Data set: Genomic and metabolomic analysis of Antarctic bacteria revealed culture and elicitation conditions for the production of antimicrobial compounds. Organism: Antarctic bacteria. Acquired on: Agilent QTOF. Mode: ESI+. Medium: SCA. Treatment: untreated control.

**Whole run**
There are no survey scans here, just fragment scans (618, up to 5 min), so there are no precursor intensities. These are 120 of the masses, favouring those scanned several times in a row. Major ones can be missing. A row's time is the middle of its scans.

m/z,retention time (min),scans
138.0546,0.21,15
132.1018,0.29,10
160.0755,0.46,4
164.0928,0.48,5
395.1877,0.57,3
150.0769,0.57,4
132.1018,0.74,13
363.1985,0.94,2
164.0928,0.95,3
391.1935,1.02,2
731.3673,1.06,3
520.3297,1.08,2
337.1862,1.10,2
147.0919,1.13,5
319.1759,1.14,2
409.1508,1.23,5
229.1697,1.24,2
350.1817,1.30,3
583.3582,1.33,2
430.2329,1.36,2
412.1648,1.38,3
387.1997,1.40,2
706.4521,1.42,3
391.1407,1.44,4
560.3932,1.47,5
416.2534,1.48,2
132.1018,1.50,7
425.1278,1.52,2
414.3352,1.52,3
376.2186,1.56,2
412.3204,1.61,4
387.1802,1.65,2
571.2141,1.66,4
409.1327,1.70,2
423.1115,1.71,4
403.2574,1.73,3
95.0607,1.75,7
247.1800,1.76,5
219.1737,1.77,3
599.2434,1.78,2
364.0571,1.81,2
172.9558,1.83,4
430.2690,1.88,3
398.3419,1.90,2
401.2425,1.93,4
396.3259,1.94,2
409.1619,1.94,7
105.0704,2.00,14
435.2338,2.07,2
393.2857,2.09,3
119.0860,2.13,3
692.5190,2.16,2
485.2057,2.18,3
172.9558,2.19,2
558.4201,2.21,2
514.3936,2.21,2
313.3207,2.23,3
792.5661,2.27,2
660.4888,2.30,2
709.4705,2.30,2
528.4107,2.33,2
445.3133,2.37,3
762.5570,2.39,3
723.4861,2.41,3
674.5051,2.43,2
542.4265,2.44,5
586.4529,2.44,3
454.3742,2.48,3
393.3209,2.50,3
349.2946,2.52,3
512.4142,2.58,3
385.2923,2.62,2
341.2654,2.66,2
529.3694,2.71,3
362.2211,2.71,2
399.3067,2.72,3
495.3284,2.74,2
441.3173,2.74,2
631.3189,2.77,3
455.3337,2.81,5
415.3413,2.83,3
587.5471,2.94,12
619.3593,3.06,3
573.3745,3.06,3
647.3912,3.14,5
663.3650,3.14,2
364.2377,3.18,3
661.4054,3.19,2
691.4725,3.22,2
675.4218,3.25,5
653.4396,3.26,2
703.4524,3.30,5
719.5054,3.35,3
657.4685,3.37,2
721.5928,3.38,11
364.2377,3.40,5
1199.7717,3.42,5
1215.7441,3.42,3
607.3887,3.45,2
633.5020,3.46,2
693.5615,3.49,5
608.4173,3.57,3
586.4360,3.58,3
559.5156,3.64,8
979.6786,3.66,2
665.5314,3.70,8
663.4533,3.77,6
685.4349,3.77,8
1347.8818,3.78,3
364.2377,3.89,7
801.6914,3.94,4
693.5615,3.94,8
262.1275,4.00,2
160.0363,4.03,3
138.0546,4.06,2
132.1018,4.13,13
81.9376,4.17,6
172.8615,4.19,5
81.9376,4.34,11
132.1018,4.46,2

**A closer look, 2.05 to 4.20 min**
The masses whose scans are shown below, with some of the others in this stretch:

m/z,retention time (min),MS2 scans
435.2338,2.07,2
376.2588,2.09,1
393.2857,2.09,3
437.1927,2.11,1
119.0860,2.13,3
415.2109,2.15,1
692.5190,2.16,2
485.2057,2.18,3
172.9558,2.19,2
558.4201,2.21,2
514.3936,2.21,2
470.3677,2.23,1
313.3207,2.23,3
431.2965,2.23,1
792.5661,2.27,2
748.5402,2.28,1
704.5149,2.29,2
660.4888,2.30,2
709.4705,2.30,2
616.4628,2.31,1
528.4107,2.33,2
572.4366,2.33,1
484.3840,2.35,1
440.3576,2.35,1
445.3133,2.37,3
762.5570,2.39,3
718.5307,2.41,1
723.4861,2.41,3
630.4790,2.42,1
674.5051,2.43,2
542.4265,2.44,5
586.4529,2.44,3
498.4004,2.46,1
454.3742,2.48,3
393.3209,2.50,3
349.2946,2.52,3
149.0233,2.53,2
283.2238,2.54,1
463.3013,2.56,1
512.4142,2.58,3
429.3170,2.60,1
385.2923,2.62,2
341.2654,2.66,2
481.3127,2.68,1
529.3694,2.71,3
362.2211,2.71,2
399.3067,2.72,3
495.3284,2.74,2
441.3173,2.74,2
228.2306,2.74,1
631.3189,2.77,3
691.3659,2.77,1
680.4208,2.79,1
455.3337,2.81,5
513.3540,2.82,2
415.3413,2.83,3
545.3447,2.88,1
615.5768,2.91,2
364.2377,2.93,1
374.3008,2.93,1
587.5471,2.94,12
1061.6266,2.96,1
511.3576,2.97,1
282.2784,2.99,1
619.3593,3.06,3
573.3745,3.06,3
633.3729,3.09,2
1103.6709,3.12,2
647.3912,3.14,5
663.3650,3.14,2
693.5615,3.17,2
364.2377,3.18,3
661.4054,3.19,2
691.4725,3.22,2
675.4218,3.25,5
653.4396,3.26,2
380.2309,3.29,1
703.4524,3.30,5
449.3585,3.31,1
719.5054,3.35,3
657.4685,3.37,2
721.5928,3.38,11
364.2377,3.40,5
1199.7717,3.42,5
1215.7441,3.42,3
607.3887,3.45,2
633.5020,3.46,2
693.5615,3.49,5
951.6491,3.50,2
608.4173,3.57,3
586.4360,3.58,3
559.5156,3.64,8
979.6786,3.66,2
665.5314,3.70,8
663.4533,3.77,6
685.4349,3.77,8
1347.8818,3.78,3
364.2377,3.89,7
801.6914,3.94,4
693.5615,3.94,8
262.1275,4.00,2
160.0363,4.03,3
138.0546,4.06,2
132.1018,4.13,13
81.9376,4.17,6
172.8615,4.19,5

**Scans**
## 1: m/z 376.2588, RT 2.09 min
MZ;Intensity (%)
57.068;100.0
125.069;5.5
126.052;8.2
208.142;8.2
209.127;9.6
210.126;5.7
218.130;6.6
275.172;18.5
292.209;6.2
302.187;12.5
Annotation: [M+H]+ of C21H33N3O3, probably CC(C)(C)C(=O)Nc1cc(NC(=O)C(C)(C)C)cc(NC(=O)C(C)(C)C)c1. Estimated probability 0.72.
Ranked candidates for C21H33N3O3 [M+H]+: CC(C)(C)C(=O)Nc1cc(NC(=O)C(C)(C)C)cc(NC(=O)C(C)(C)C)c1: 72%; none of these: 28%
Peak assignments: 57.068 = C4H9+ (*C(C)(C)C); 125.069 = C6H9N2O+; 208.142 = C11H18N3O+; 209.127 = C11H17N2O2+; 275.172 = C16H23N2O2+ (*c1cc(NC(=O)C(C)(C)C)cc(NC(=O)C(C)(C)C)c1); 302.187 = C17H24N3O2+

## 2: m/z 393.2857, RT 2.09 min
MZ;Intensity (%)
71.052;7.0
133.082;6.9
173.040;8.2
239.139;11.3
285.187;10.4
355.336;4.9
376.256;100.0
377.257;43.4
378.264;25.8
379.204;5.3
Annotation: Comes out with scan 1, and the two masses fit one molecule, C21H33N3O3, as [M+H]+ there and [M+NH4]+ here. So this ion is probably C21H37N4O3+.
Ranked candidates for C21H33N3O3 [M+NH4]+: CC(C)(C)C(=O)Nc1cc(NC(=O)C(C)(C)C)cc(NC(=O)C(C)(C)C)c1: 46%; none of these: 54%
Peak assignments: 239.139 = C12H19N2O3+; 376.256 = C21H34N3O3+

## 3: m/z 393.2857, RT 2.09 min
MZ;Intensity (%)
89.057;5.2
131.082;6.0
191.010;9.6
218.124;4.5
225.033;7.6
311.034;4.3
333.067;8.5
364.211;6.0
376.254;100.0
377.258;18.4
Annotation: Comes out with scan 1, and the two masses fit one molecule, C21H33N3O3, as [M+H]+ there and [M+NH4]+ here. So this ion is probably C21H37N4O3+.

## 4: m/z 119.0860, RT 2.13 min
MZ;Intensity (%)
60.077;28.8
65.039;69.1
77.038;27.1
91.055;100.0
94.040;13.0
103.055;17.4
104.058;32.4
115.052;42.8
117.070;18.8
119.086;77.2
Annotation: Composition C9H11+; not identified further. Estimated probability 0.99.
Peak assignments: 65.039 = C5H5+; 77.038 = C6H5+; 91.055 = C7H7+; 103.055 = C8H7+; 119.086 = C9H11+ (precursor)

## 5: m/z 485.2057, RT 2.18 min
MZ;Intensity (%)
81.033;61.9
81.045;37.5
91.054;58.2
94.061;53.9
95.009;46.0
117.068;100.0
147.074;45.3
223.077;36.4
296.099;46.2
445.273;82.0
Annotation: By mass alone: 147.074 C5H11N2O3+, 81.045 C4H5N2+. Formula: undetermined. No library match.

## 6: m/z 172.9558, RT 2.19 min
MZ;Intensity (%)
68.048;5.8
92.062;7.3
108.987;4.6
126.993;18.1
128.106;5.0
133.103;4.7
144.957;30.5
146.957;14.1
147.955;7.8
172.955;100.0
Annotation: Likely inorganic or metal-containing ion. This scan alone may not settle the call. Estimated probability 0.78.

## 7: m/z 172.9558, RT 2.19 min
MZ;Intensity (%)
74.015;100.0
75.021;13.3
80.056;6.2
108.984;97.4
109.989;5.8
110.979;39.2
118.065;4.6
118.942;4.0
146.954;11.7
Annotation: Likely inorganic or metal-containing ion. This scan alone may not settle the call. Estimated probability 0.78.

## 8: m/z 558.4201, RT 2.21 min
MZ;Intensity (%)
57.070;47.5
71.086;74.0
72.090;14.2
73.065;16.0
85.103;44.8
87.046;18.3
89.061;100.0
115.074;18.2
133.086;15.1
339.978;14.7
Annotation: [M+NH4]+ of C27H56O10; best candidate, uncertain: CCCCCCCCCOCCOCCOCCOCCOCCOCCOCCOCCOCCO. Estimated probability 0.51.
Ranked candidates for C27H56O10 [M+NH4]+: CCCCCCCCCOCCOCCOCCOCCOCCOCCOCCOCCOCCO: 51%; none of these: 49%
Peak assignments: 57.070 = C4H9+; 71.086 = C5H11+; 73.065 = C4H9O+; 89.061 = C4H9O2+; 115.074 = C6H11O2+; 133.086 = C6H13O3+

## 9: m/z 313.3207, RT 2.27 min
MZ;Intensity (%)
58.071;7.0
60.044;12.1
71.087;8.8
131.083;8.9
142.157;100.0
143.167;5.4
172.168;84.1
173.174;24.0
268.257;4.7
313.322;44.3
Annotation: Ion C19H41N2O+, likely [M+H]+ of C19H40N2O; structure open. This scan alone may not settle the call. Estimated probability 0.92.
Ranked candidates for C19H40N2O [M+H]+: CCCCCCCCNCCC(=O)NCCCCCCCC (in silico): 14%; none of these: 86%
Peak assignments: 60.044 = C2H6NO+; 142.157 = C9H20N+; 172.168 = C10H22NO+; 313.322 = C19H41N2O+ (precursor)

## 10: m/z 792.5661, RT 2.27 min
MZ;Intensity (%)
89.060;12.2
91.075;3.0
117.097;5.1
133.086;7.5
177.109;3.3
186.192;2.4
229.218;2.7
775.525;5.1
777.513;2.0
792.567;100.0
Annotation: Ion C38H82NO15+, likely [M+NH4]+ of C38H78O15; structure open. This scan alone may not settle the call. Estimated probability 0.74.
Ranked candidates for C38H78O15 [M+NH4]+: CCCCCCCCCCOCCOCCOCCOCCOCCOCCOCCOCCOCCOCCOCCOCCOCCOCCO: 33%; none of these: 67%
Peak assignments: 89.060 = C4H9O2+; 91.075 = C4H11O2+; 133.086 = C6H13O3+; 792.567 = C38H82NO15+ (precursor)

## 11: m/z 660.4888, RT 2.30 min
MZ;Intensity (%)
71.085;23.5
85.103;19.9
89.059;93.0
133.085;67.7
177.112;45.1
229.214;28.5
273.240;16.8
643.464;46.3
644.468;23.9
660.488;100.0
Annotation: Ion C32H70NO12+, likely [M+NH4]+ of C32H66O12; structure open. Estimated probability 0.93. Class: Organooxygen compounds.
Ranked candidates for C32H66O12 [M+NH4]+: CCCCCCCCCCOCCOCCOCCOCCOCCOCCOCCOCCOCCOCCOCCO: 44%; none of these: 56%
Peak assignments: 71.085 = C5H11+; 89.059 = C4H9O2+; 133.085 = C6H13O3+; 177.112 = C8H17O4+; 229.214 = C14H29O2+; 273.240 = C16H33O3+; 643.464 = C32H67O12+; 660.488 = C32H70NO12+ (precursor)

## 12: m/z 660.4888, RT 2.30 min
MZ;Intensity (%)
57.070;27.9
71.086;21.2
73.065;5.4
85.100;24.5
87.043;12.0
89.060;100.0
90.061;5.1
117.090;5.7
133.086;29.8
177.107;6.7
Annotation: Tentatively CCCCCCCCCCOCCOCCOCCOCCOCCOCCOCCOCCOCCOCCOCCO or a related isomer (C32H66O12, [M+NH4]+). Estimated probability 0.60.
Peak assignments: 57.070 = C4H9+; 71.086 = C5H11+; 73.065 = C4H9O+; 85.100 = C6H13+; 87.043 = C4H7O2+; 89.060 = C4H9O2+; 117.090 = C6H13O2+; 133.086 = C6H13O3+

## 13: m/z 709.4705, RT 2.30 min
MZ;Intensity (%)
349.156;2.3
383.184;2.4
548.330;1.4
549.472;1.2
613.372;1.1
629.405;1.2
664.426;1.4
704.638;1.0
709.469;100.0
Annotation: Ion formula probably C34H70NaO13+. This ion alone may not settle the call.

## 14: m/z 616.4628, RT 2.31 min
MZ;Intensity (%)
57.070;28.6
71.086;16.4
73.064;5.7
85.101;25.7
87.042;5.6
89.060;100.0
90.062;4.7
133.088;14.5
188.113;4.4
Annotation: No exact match. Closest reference: Polidocanol, CCCCCCCCCCCCOCCOCCOCCOCCOCCOCCOCCOCCOCCO ([M+NH4]+ 600.4681), shifted by +15.9949 (+O). 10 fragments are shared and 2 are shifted. Ion C30H66NO11+, neutral C30H62O11. The formula is firmer than the structure.
Peak assignments: 57.070 = C4H9+; 71.086 = C5H11+; 73.064 = C4H9O+; 85.101 = C6H13+; 89.060 = C4H9O2+

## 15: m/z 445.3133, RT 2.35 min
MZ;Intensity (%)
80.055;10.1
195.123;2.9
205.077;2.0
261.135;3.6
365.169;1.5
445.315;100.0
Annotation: Ion formula probably C22H46NaO7+. This ion alone may not settle the call.

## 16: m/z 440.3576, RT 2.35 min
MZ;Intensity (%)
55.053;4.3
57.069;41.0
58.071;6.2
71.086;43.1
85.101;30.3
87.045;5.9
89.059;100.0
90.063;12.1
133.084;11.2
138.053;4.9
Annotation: Tentatively CCCCCCCCCCOCCOCCOCCOCCOCCOCCO or a related isomer (C22H46O7, [M+NH4]+). Estimated probability 0.60. Class: Organooxygen compounds.
Peak assignments: 55.053 = C4H7+; 57.069 = C4H9+; 71.086 = C5H11+; 85.101 = C6H13+; 87.045 = C4H7O2+; 89.059 = C4H9O2+; 133.084 = C6H13O3+

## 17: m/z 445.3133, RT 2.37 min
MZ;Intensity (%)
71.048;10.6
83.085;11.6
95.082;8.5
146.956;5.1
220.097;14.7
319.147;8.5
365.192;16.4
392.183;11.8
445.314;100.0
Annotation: Elutes with scan 16, and the two masses fit one molecule, C22H46O7, as [M+NH4]+ there and [M+Na]+ here. So this ion is probably C22H46NaO7+.

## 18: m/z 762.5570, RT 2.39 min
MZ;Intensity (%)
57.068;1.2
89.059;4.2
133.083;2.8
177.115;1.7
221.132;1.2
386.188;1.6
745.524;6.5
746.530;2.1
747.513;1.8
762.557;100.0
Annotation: Ion formula probably C37H80NO14+. This scan alone may not settle the call. Estimated probability 0.79.
Peak assignments: 57.068 = C4H9+; 89.059 = C4H9O2+; 221.132 = C17H17+; 745.524 = C37H77O14+; 762.557 = C37H80NO14+ (precursor)

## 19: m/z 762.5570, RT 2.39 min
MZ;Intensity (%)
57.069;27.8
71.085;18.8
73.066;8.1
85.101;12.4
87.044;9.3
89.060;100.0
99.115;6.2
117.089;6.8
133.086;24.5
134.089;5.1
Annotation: Ion C37H80NO14+, likely [M+NH4]+ of C37H76O14; structure open. Estimated probability 0.85. Class: Organooxygen compounds.
Ranked candidates for C37H76O14 [M+NH4]+: CCCCCCCCCCCOCCOCCOCCOCCOCCOCCOCCOCCOCCOCCOCCOCCOCCO: 46%; none of these: 54%
Peak assignments: 57.069 = C4H9+; 71.085 = C5H11+; 73.066 = C4H9O+; 85.101 = C6H13+; 87.044 = C4H7O2+; 89.060 = C4H9O2+; 117.089 = C6H13O2+; 133.086 = C6H13O3+

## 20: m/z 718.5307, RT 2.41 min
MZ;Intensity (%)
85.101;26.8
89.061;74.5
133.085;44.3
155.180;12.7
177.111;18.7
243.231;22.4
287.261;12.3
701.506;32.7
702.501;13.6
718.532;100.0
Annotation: Ion C35H76NO13+, likely [M+NH4]+ of C35H72O13; structure open. Estimated probability 0.94.
Ranked candidates for C35H72O13 [M+NH4]+: CCCCCCCCCCCOCCOCCOCCOCCOCCOCCOCCOCCOCCOCCOCCOCCO: 43%; none of these: 57%
Peak assignments: 85.101 = C6H13+; 89.061 = C4H9O2+; 133.085 = C6H13O3+; 155.180 = C11H23+; 177.111 = C8H17O4+; 243.231 = C15H31O2+; 701.506 = C35H73O13+; 702.501 = C34H72NO13+; 718.532 = C35H76NO13+ (precursor)

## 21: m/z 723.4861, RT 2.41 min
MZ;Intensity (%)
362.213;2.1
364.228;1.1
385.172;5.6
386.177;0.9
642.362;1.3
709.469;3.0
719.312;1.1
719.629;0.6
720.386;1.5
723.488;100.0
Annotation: Comes out with scan 20, and together they fit one molecule, C35H72O13, as [M+NH4]+ there and [M+Na]+ here. Tentatively CCCCCCCCCCCOCCOCCOCCOCCOCCOCCOCCOCCOCCOCCOCCOCCO or a related isomer (C35H72O13, [M+Na]+). This ion alone may not settle the call. Estimated probability 0.62.
Peak assignments: 385.172 = C15H29O11+; 709.469 = C34H70NaO13+; 723.488 = C35H72NaO13+ (precursor)

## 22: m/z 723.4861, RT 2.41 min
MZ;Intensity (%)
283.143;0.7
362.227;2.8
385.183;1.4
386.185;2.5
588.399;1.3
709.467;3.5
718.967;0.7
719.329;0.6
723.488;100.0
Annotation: Appears at about the same time as scan 20, and together they fit one molecule, C35H72O13, as [M+NH4]+ there and [M+Na]+ here. Tentatively CCCCCCCCCCCOCCOCCOCCOCCOCCOCCOCCOCCOCCOCCOCCOCCO or a related isomer (C35H72O13, [M+Na]+). Estimated probability 0.51. Class: Organooxygen compounds. This ion alone may not settle the call.
Peak assignments: 709.467 = C34H70NaO13+; 723.488 = C35H72NaO13+ (precursor)

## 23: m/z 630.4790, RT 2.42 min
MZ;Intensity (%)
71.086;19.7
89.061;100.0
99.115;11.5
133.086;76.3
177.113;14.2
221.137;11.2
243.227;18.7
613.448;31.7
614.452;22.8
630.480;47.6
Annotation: Ion C31H68NO11+, likely [M+NH4]+ of C31H64O11; structure open. Estimated probability 0.92.
Ranked candidates for C31H64O11 [M+NH4]+: CCCCCCCCCCCOCCOCCOCCOCCOCCOCCOCCOCCOCCOCCO: 48%; none of these: 52%
Peak assignments: 71.086 = C5H11+; 89.061 = C4H9O2+; 99.115 = C7H15+; 133.086 = C6H13O3+; 177.113 = C8H17O4+; 221.137 = C10H21O5+; 613.448 = C31H65O11+; 630.480 = C31H68NO11+ (precursor)

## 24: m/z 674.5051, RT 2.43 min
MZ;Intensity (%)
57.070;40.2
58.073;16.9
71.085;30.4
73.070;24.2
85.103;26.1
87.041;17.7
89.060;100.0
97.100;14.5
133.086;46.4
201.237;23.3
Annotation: Tentatively CCCCCCCCCCCOCCOCCOCCOCCOCCOCCOCCOCCOCCOCCOCCO or a related isomer (C33H68O12, [M+NH4]+). This scan alone may not settle the call. Estimated probability 0.51.
Ranked candidates for C33H68O12 [M+NH4]+: CCCCCCCCCCCOCCOCCOCCOCCOCCOCCOCCOCCOCCOCCOCCO: 36%; none of these: 64%
Peak assignments: 57.070 = C4H9+; 71.085 = C5H11+; 89.060 = C4H9O2+; 97.100 = C7H13+; 133.086 = C6H13O3+

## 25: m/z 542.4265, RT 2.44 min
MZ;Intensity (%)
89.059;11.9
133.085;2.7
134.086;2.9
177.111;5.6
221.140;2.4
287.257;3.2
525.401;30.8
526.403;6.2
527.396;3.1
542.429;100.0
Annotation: Ion C27H60NO9+, likely [M+NH4]+ of C27H56O9; structure open. Estimated probability 0.94.
Ranked candidates for C27H56O9 [M+NH4]+: CCCCCCCCCCCOCCOCCOCCOCCOCCOCCOCCOCCO: 47%; none of these: 53%
Peak assignments: 89.059 = C4H9O2+; 133.085 = C6H13O3+; 177.111 = C8H17O4+; 287.257 = C17H35O3+; 525.401 = C27H57O9+; 542.429 = C27H60NO9+ (precursor)

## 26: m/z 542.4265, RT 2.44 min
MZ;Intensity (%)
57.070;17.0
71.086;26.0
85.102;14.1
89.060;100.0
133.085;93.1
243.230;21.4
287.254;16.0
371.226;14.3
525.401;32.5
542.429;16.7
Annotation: Tentatively CCCCCCCCCCCOCCOCCOCCOCCOCCOCCOCCOCCO or a related isomer (C27H56O9, [M+NH4]+). Estimated probability 0.57.
Peak assignments: 57.070 = C4H9+; 71.086 = C5H11+; 85.102 = C6H13+; 89.060 = C4H9O2+; 133.085 = C6H13O3+; 243.230 = C15H31O2+; 371.226 = C16H35O9+; 525.401 = C27H57O9+; 542.429 = C27H60NO9+ (precursor)

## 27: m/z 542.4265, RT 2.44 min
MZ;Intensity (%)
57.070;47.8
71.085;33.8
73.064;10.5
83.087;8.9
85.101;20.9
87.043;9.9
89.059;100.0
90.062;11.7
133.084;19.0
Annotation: Tentatively CCCCCCCCCCCOCCOCCOCCOCCOCCOCCOCCOCCO or a related isomer (C27H56O9, [M+NH4]+). Estimated probability 0.58.
Peak assignments: 57.070 = C4H9+; 71.085 = C5H11+; 73.064 = C4H9O+; 85.101 = C6H13+; 87.043 = C4H7O2+; 89.059 = C4H9O2+

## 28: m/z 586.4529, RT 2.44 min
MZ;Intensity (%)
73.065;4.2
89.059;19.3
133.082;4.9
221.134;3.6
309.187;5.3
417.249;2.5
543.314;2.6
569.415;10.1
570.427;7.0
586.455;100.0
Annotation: Ion formula probably C29H64NO10+. Estimated probability 0.53.
Ranked candidates for C29H60O10 [M+NH4]+: CCCCCCCCCCCOCCOCCOCCOCCOCCOCCOCCOCCOCCO: 14%; none of these: 86%
Peak assignments: 73.065 = C4H9O+; 89.059 = C4H9O2+; 309.187 = C14H29O7+; 586.455 = C29H64NO10+ (precursor)

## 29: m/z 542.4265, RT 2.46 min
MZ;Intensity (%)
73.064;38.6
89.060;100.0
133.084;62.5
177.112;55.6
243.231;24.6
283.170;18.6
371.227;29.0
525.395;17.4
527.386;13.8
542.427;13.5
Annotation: Ion C27H60NO9+, likely [M+NH4]+ of C27H56O9; structure open. Estimated probability 0.75.
Ranked candidates for C27H56O9 [M+NH4]+: CCCCCCCCCCCOCCOCCOCCOCCOCCOCCOCCOCCO: 38%; CCCCCCCCCCCCOCOCCOCCOCCOCCOCCOCCOCCO: 15%; CCCCCCOCCOCCOCCOCCOCCOCCOCCOCCOCCCCC: 3%; none of these: 44%
Peak assignments: 73.064 = C4H9O+; 89.060 = C4H9O2+; 133.084 = C6H13O3+; 177.112 = C8H17O4+; 243.231 = C15H31O2+; 371.227 = C16H35O9+; 525.395 = C27H57O9+; 542.427 = C27H60NO9+ (precursor)

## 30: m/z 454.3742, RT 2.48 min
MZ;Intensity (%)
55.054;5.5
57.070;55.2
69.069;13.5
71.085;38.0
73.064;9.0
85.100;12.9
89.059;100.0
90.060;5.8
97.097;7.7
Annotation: Tentatively CCCCCCCCCCCOCCOCCOCCOCCOCCOCCO or a related isomer (C23H48O7, [M+NH4]+). Estimated probability 0.53. Class: Organooxygen compounds.
Peak assignments: 55.054 = C4H7+; 57.070 = C4H9+; 69.069 = C5H9+; 71.085 = C5H11+; 73.064 = C4H9O+; 85.100 = C6H13+; 89.059 = C4H9O2+

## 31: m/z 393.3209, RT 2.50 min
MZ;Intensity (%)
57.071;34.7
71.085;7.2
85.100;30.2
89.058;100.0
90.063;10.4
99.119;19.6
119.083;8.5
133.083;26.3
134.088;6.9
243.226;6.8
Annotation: Tentatively 2-[2-[2-[2-(2-undecoxyethoxy)ethoxy]ethoxy]ethoxy]ethanol, CCCCCCCCCCCOCCOCCOCCOCCOCCO or a related isomer (C21H44O6, [M+H]+). This scan alone may not settle the call. Estimated probability 0.51.
Peak assignments: 57.071 = C4H9+; 71.085 = C5H11+; 85.100 = C6H13+

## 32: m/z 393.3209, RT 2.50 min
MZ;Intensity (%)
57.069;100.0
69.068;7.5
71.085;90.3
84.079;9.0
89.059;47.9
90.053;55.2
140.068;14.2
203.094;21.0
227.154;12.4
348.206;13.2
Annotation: Ion C21H45O6+, likely [M+H]+ of C21H44O6; structure open. This scan alone may not settle the call. Estimated probability 0.77.
Ranked candidates for C21H44O6 [M+H]+: 2-[2-[2-[2-(2-undecoxyethoxy)ethoxy]ethoxy]ethoxy]ethanol, CCCCCCCCCCCOCCOCCOCCOCCOCCO: 21%; CCCCCCCC(C)CCOCCOCCOCCOCCOCCO: 4%; CCCCCCCCC(C)COCCOCCOCCOCCOCCO: 4%; CCCCCCCCC(CC)OCCOCCOCCOCCOCCO: 3%; CCCCCCCCCC(C)OCCOCCOCCOCCOCCO: 3%; none of these: 65%
Peak assignments: 57.069 = C4H9+; 71.085 = C5H11+

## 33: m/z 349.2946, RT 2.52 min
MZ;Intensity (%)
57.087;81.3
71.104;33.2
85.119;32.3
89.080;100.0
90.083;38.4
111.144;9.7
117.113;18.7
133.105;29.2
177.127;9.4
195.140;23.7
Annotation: Composition C19H41O5+; not identified further. This scan alone may not settle the call. Some main peaks are unassigned, so the spectrum may be mixed.

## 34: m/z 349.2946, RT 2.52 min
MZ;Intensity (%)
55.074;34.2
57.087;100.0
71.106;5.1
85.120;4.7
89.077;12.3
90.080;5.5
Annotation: Composition C19H41O5+; not identified further. This scan alone may not settle the call. Some main peaks are unassigned, so the spectrum may be mixed.

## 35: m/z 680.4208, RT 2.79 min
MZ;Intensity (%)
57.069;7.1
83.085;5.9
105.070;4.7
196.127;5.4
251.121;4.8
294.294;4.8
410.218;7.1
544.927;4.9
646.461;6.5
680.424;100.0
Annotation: By mass alone: 105.070 C8H9+, 83.085 C6H11+, 57.069 C4H9+. Formula: undetermined. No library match.

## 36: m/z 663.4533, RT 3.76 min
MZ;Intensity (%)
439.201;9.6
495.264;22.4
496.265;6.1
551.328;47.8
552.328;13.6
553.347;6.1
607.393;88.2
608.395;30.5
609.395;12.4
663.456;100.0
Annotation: [M+H]+, C42H63O4P, c1(C(C)(C)C)ccc(OP(=O)(Oc2ccc(C(C)(C)C)cc2C(C)(C)C)Oc2ccc(C(C)(C)C)cc2C(C)(C)C)c(C(C)(C)C)c1, Tris(2,4-di-tert-butylphenyl)phosphate [level 2].
Peak assignments: 439.201 = C26H32O4P+; 495.264 = C30H40O4P+; 551.328 = C34H48O4P+; 607.393 = C38H56O4P+; 663.456 = C42H64O4P+ (precursor)

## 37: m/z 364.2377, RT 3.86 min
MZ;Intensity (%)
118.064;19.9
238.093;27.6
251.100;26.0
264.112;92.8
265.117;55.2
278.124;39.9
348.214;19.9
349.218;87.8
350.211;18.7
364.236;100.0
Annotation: Ion C23H30N3O+, likely [M+H]+ of C23H29N3O; structure open.

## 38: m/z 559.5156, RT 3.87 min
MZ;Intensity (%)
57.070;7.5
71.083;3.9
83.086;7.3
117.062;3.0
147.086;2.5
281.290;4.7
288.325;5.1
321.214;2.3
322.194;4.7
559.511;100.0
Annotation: Composition C34H68N2NaO2+; not identified further. This ion alone may not settle the call.

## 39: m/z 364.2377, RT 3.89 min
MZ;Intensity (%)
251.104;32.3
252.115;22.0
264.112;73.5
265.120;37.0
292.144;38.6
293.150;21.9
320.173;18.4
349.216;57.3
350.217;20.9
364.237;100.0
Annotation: Ion C23H30N3O+, likely [M+H]+ of C23H29N3O; structure open. Estimated probability 0.76.
Ranked candidates for C23H29N3O [M+H]+: CCC1CCCCCCC2=NC(=Cc3[nH]c(-c4ccc[nH]4)cc3OC)C1=C2: 20%; COC1=CC2=NC1=Cc1ccc([nH]1)CCCCCCCCCc1ccc2[nH]1: 9%; COc1cc2[nH]c1C=C1C=CC(=N1)CCCCCCCC(C)c1ccc-2[nH]1: 5%; none of these: 66%
Peak assignments: 252.115 = C15H14N3O+; 264.112 = C16H14N3O+; 292.144 = C18H18N3O+; 320.173 = C20H22N3O+; 364.237 = C23H30N3O+ (precursor)

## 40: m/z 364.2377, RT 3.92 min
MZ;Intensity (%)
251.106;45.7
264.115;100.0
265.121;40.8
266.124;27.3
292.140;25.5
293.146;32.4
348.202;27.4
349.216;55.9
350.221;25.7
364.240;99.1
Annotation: Ion C23H30N3O+, likely [M+H]+ of C23H29N3O; structure open. Estimated probability 0.71.
Peak assignments: 264.115 = C16H14N3O+; 348.202 = C22H26N3O+; 364.240 = C23H30N3O+ (precursor)

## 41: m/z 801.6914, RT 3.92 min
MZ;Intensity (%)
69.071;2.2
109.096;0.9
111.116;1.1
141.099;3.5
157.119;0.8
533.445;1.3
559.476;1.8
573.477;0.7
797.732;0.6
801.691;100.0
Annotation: Ion formula probably C51H93O6+.

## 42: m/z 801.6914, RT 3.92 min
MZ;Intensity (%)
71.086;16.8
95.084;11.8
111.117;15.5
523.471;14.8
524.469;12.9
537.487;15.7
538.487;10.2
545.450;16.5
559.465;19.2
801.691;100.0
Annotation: By mass alone: 111.117 C8H15+, 71.086 C5H11+. Formula: undetermined. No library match.

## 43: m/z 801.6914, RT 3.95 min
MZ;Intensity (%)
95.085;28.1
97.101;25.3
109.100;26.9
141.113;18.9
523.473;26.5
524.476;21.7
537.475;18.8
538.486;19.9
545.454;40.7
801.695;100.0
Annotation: By mass alone: 97.101 C7H13+. Formula: undetermined. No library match.

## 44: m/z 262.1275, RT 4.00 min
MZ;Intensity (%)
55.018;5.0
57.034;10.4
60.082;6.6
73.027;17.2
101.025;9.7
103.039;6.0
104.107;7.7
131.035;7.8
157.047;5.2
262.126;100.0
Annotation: Ion formula probably C11H20NO6+. This scan alone may not settle the call. Estimated probability 0.86.
Peak assignments: 55.018 = C3H3O+; 57.034 = C3H5O+; 60.082 = C3H10N+; 73.027 = C3H5O2+; 103.039 = C4H7O3+; 104.107 = C5H14NO+; 262.126 = C11H20NO6+ (precursor)

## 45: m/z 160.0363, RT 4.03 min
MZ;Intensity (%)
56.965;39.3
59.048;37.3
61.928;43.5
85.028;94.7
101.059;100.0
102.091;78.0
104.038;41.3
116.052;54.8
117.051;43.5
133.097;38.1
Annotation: Ion formula probably C7H7NNaO2+. This scan alone may not settle the call. Some main peaks are unassigned, so the spectrum may be mixed.

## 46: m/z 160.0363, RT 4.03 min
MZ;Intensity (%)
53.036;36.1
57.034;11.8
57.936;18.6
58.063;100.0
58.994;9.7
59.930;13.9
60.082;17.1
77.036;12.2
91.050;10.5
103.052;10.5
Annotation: Ion formula probably C7H7NNaO2+. This scan alone may not settle the call. Some main peaks are unassigned, so the spectrum may be mixed.

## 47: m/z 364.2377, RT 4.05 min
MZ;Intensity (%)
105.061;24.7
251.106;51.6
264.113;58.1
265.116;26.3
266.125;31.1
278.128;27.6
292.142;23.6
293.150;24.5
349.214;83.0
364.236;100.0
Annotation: Ion formula probably C23H30N3O+. Estimated probability 0.84.
Ranked candidates for C23H29N3O [M+H]+: COC1=CC2=NC1=Cc1ccc([nH]1)CCCCCCCCCc1ccc2[nH]1: 19%; COc1cc2[nH]c1C=C1C=CC(=N1)CCCCCCCC(C)c1ccc-2[nH]1: 3%; none of these: 78%
Peak assignments: 264.113 = C16H14N3O+; 278.128 = C17H16N3O+; 292.142 = C18H18N3O+; 364.236 = C23H30N3O+ (precursor)

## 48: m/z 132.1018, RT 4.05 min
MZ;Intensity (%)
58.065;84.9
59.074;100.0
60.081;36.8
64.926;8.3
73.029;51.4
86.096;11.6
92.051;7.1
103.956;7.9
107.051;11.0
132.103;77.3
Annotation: Mass differences fit CH2O2 to 86.096, C3H9N to 73.029. Formula candidates: C6H14NO2+, score 0.78. The first would be C6H13NO2 as [M+H]+. Under C6H14NO2+: assigned ions: 86.096 C5H12N+, 73.029 C3H5O2+, 60.081 C3H10N+, 58.065 C3H8N+. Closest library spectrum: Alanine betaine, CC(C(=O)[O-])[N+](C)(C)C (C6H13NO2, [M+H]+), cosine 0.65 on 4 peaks; too weak to name it.

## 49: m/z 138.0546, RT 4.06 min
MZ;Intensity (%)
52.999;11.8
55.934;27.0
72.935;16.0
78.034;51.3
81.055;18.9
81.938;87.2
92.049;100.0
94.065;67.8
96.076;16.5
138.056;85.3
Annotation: Composition C7H8NO2+; not identified further. Estimated probability 1.00.
Peak assignments: 78.034 = C5H4N+; 92.049 = C6H6N+; 94.065 = C6H8N+; 138.056 = C7H8NO2+ (precursor)

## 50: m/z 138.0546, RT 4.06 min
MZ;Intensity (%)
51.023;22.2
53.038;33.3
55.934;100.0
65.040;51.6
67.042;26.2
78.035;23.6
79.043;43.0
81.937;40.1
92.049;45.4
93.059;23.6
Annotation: Composition C7H8NO2+; not identified further. Estimated probability 1.00.
Peak assignments: 51.023 = C4H3+; 53.038 = C4H5+; 65.040 = C5H5+; 78.035 = C5H4N+; 92.049 = C6H6N+

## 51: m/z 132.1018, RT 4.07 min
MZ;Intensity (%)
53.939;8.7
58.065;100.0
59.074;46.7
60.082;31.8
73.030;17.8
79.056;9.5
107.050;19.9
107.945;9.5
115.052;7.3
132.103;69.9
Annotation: Tentatively Beta-alanine betaine, C[N+](C)(C)CCC(=O)[O-] or a related isomer (C6H13NO2, [M+H]+). Estimated probability 0.52.
Ranked candidates for C6H13NO2 [M+H]+: Beta-alanine betaine, C[N+](C)(C)CCC(=O)[O-]: 44%; none of these: 56%
Peak assignments: 58.065 = C3H8N+; 60.082 = C3H10N+; 73.030 = C3H5O2+; 79.056 = C6H7+; 132.103 = C6H14NO2+ (precursor)

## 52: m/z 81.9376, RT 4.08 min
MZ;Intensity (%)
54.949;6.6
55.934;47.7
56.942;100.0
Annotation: Likely inorganic or metal-containing ion. Estimated probability 0.80.

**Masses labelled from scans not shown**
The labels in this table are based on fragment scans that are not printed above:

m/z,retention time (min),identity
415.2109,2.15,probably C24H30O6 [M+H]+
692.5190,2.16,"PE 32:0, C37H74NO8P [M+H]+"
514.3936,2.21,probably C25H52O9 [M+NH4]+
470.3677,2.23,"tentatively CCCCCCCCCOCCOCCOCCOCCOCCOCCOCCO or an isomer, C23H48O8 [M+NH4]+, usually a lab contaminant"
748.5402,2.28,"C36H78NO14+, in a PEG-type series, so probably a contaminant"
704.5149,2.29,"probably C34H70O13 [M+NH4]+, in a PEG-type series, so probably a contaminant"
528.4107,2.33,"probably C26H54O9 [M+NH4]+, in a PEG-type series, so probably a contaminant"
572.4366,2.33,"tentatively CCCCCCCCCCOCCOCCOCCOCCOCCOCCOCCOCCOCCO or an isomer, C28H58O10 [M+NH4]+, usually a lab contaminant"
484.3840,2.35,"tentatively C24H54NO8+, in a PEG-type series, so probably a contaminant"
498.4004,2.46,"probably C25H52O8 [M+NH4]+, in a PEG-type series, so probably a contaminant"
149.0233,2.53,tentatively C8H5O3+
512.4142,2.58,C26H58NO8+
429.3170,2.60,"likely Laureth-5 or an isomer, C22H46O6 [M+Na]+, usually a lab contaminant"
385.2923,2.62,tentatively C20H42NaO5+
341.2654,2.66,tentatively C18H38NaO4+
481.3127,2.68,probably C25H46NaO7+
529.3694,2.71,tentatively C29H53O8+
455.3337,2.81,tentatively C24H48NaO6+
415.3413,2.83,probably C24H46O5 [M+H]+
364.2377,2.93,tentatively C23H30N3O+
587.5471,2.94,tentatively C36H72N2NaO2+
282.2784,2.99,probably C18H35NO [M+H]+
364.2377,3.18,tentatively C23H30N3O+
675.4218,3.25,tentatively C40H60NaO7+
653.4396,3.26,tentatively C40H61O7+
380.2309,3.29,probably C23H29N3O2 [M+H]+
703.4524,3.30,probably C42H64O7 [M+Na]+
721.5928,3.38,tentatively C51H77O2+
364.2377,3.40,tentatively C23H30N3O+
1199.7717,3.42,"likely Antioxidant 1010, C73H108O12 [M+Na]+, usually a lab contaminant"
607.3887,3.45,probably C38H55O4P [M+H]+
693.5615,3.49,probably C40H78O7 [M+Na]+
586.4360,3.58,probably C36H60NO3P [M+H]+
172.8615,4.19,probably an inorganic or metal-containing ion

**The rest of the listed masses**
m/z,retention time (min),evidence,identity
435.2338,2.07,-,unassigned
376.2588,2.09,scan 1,"likely CC(C)(C)C(=O)Nc1cc(NC(=O)C(C)(C)C)cc(NC(=O)C(C)(C)C)c1, C21H33N3O3 [M+H]+, usually a lab contaminant"
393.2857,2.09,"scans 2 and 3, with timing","probably [M+NH4]+ of the molecule that gives 376.2588 (C21H33N3O3), usually a lab contaminant"
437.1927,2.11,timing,probably [M+Na]+ of the molecule that gives 415.2109 (C24H30O6)
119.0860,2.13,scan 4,C9H11+
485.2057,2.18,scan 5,unassigned
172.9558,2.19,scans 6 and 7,probably an inorganic or metal-containing ion
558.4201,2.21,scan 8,"tentatively CCCCCCCCCOCCOCCOCCOCCOCCOCCOCCOCCOCCO, C27H56O10 [M+NH4]+, usually a lab contaminant"
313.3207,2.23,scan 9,probably C19H40N2O [M+H]+
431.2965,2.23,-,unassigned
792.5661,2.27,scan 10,"probably C38H78O15 [M+NH4]+, in a PEG-type series, so probably a contaminant"
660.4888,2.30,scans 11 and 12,"tentatively CCCCCCCCCCOCCOCCOCCOCCOCCOCCOCCOCCOCCOCCOCCO or an isomer, C32H66O12 [M+NH4]+, usually a lab contaminant"
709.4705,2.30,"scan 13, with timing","probably [M+Na]+ of the molecule that gives 704.5149 (C34H70O13), in a PEG-type series, so probably a contaminant"
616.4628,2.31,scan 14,"probably C30H62O11 [M+NH4]+, in a PEG-type series, so probably a contaminant"
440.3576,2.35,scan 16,"tentatively CCCCCCCCCCOCCOCCOCCOCCOCCOCCO or an isomer, C22H46O7 [M+NH4]+, usually a lab contaminant"
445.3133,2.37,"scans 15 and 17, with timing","probably [M+Na]+ of the molecule that gives 440.3576 (tentatively CCCCCCCCCCOCCOCCOCCOCCOCCOCCO or an isomer), usually a lab contaminant"
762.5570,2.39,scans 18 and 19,"probably C37H76O14 [M+NH4]+, in a PEG-type series, so probably a contaminant"
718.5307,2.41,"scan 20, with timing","probably [M+NH4]+ of the molecule that gives 723.4861 (C35H72O13), usually a lab contaminant"
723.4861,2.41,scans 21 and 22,"tentatively CCCCCCCCCCCOCCOCCOCCOCCOCCOCCOCCOCCOCCOCCOCCOCCO or an isomer, C35H72O13 [M+Na]+, usually a lab contaminant"
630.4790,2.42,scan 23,"probably C31H64O11 [M+NH4]+, in a PEG-type series, so probably a contaminant"
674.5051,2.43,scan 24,"tentatively CCCCCCCCCCCOCCOCCOCCOCCOCCOCCOCCOCCOCCOCCOCCO or an isomer, C33H68O12 [M+NH4]+, usually a lab contaminant"
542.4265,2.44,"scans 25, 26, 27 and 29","tentatively CCCCCCCCCCCOCCOCCOCCOCCOCCOCCOCCOCCO or an isomer, C27H56O9 [M+NH4]+, usually a lab contaminant"
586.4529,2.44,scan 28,"tentatively C29H64NO10+, in a PEG-type series, so probably a contaminant"
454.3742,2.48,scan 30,"tentatively CCCCCCCCCCCOCCOCCOCCOCCOCCOCCO or an isomer, C23H48O7 [M+NH4]+, usually a lab contaminant"
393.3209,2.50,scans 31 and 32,"tentatively 2-[2-[2-[2-(2-undecoxyethoxy)ethoxy]ethoxy]ethoxy]ethanol or an isomer, C21H44O6 [M+H]+, usually a lab contaminant"
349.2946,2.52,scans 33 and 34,probably C19H41O5+ (the spectrum may be mixed)
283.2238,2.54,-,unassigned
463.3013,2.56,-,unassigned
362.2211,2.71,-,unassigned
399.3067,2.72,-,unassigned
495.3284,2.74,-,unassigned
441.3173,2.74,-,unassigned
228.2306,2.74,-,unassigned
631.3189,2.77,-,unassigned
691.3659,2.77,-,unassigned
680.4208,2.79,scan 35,unassigned
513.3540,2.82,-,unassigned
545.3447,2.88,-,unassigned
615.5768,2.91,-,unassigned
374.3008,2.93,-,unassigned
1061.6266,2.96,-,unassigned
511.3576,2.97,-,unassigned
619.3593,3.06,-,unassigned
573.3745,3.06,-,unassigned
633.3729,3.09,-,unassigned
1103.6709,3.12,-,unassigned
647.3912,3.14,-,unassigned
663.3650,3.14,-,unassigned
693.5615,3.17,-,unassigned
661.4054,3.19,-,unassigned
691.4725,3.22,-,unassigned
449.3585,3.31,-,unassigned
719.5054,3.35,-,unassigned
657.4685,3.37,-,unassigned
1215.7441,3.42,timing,"probably [M+K]+ of the molecule that gives 1199.7717 (likely Antioxidant 1010), usually a lab contaminant"
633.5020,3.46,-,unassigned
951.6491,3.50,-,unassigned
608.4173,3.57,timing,probably [M+Na]+ of the molecule that gives 586.4360 (C36H60NO3P)
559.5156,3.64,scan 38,probably C34H68N2NaO2+
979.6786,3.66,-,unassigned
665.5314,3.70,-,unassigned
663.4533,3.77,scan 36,"putatively Tris(2,4-di-tert-butylphenyl)phosphate, C42H63O4P [M+H]+, usually a lab contaminant"
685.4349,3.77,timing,"probably [M+Na]+ of the molecule that gives 663.4533 (putatively Tris(2,4-di-tert-butylphenyl)phosphate), usually a lab contaminant"
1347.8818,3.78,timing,"probably [2M+Na]+ of the molecule that gives 663.4533 (putatively Tris(2,4-di-tert-butylphenyl)phosphate), usually a lab contaminant"
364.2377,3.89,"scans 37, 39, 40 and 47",probably C23H29N3O [M+H]+
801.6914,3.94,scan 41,tentatively C51H93O6+
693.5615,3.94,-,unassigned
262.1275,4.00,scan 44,tentatively C11H20NO6+
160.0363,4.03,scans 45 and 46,tentatively C7H7NNaO2+ (the spectrum may be mixed)
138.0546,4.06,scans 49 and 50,C7H8NO2+
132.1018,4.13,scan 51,"tentatively Beta-alanine betaine or an isomer, C6H13NO2 [M+H]+"
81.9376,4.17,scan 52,probably an inorganic or metal-containing ion

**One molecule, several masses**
- At 2.09 min, 2 masses probably come from one molecule, likely CC(C)(C)C(=O)Nc1cc(NC(=O)C(C)(C)C)cc(NC(=O)C(C)(C)C)c1 (C21H33N3O3), usually a lab contaminant: 376.2588 [M+H]+ and 393.2857 [M+NH4]+.
- At 2.15 min, 2 masses probably come from one molecule, C24H30O6: 415.2109 [M+H]+ and 437.1927 [M+Na]+.
- At 2.29 min, 2 masses probably come from one molecule, C34H70O13, in a PEG-type series, so probably a contaminant: 704.5149 [M+NH4]+ and 709.4705 [M+Na]+.
- At 2.35 min, 2 masses probably come from one molecule, tentatively CCCCCCCCCCOCCOCCOCCOCCOCCOCCO or an isomer (C22H46O7), usually a lab contaminant: 440.3576 [M+NH4]+ and 445.3133 [M+Na]+.
- At 2.41 min, 2 masses probably come from one molecule, tentatively CCCCCCCCCCCOCCOCCOCCOCCOCCOCCOCCOCCOCCOCCOCCOCCO or an isomer (C35H72O13), usually a lab contaminant: 723.4861 [M+Na]+ and 718.5307 [M+NH4]+.
- At 3.42 min, 2 masses probably come from one molecule, likely Antioxidant 1010 (C73H108O12), usually a lab contaminant: 1199.7717 [M+Na]+ and 1215.7441 [M+K]+.
- At 3.58 min, 2 masses probably come from one molecule, C36H60NO3P: 586.4360 [M+H]+ and 608.4173 [M+Na]+.
- At 3.77 min, 3 masses probably come from one molecule, putatively Tris(2,4-di-tert-butylphenyl)phosphate (C42H63O4P), usually a lab contaminant: 663.4533 [M+H]+, 685.4349 [M+Na]+ and 1347.8818 [2M+Na]+.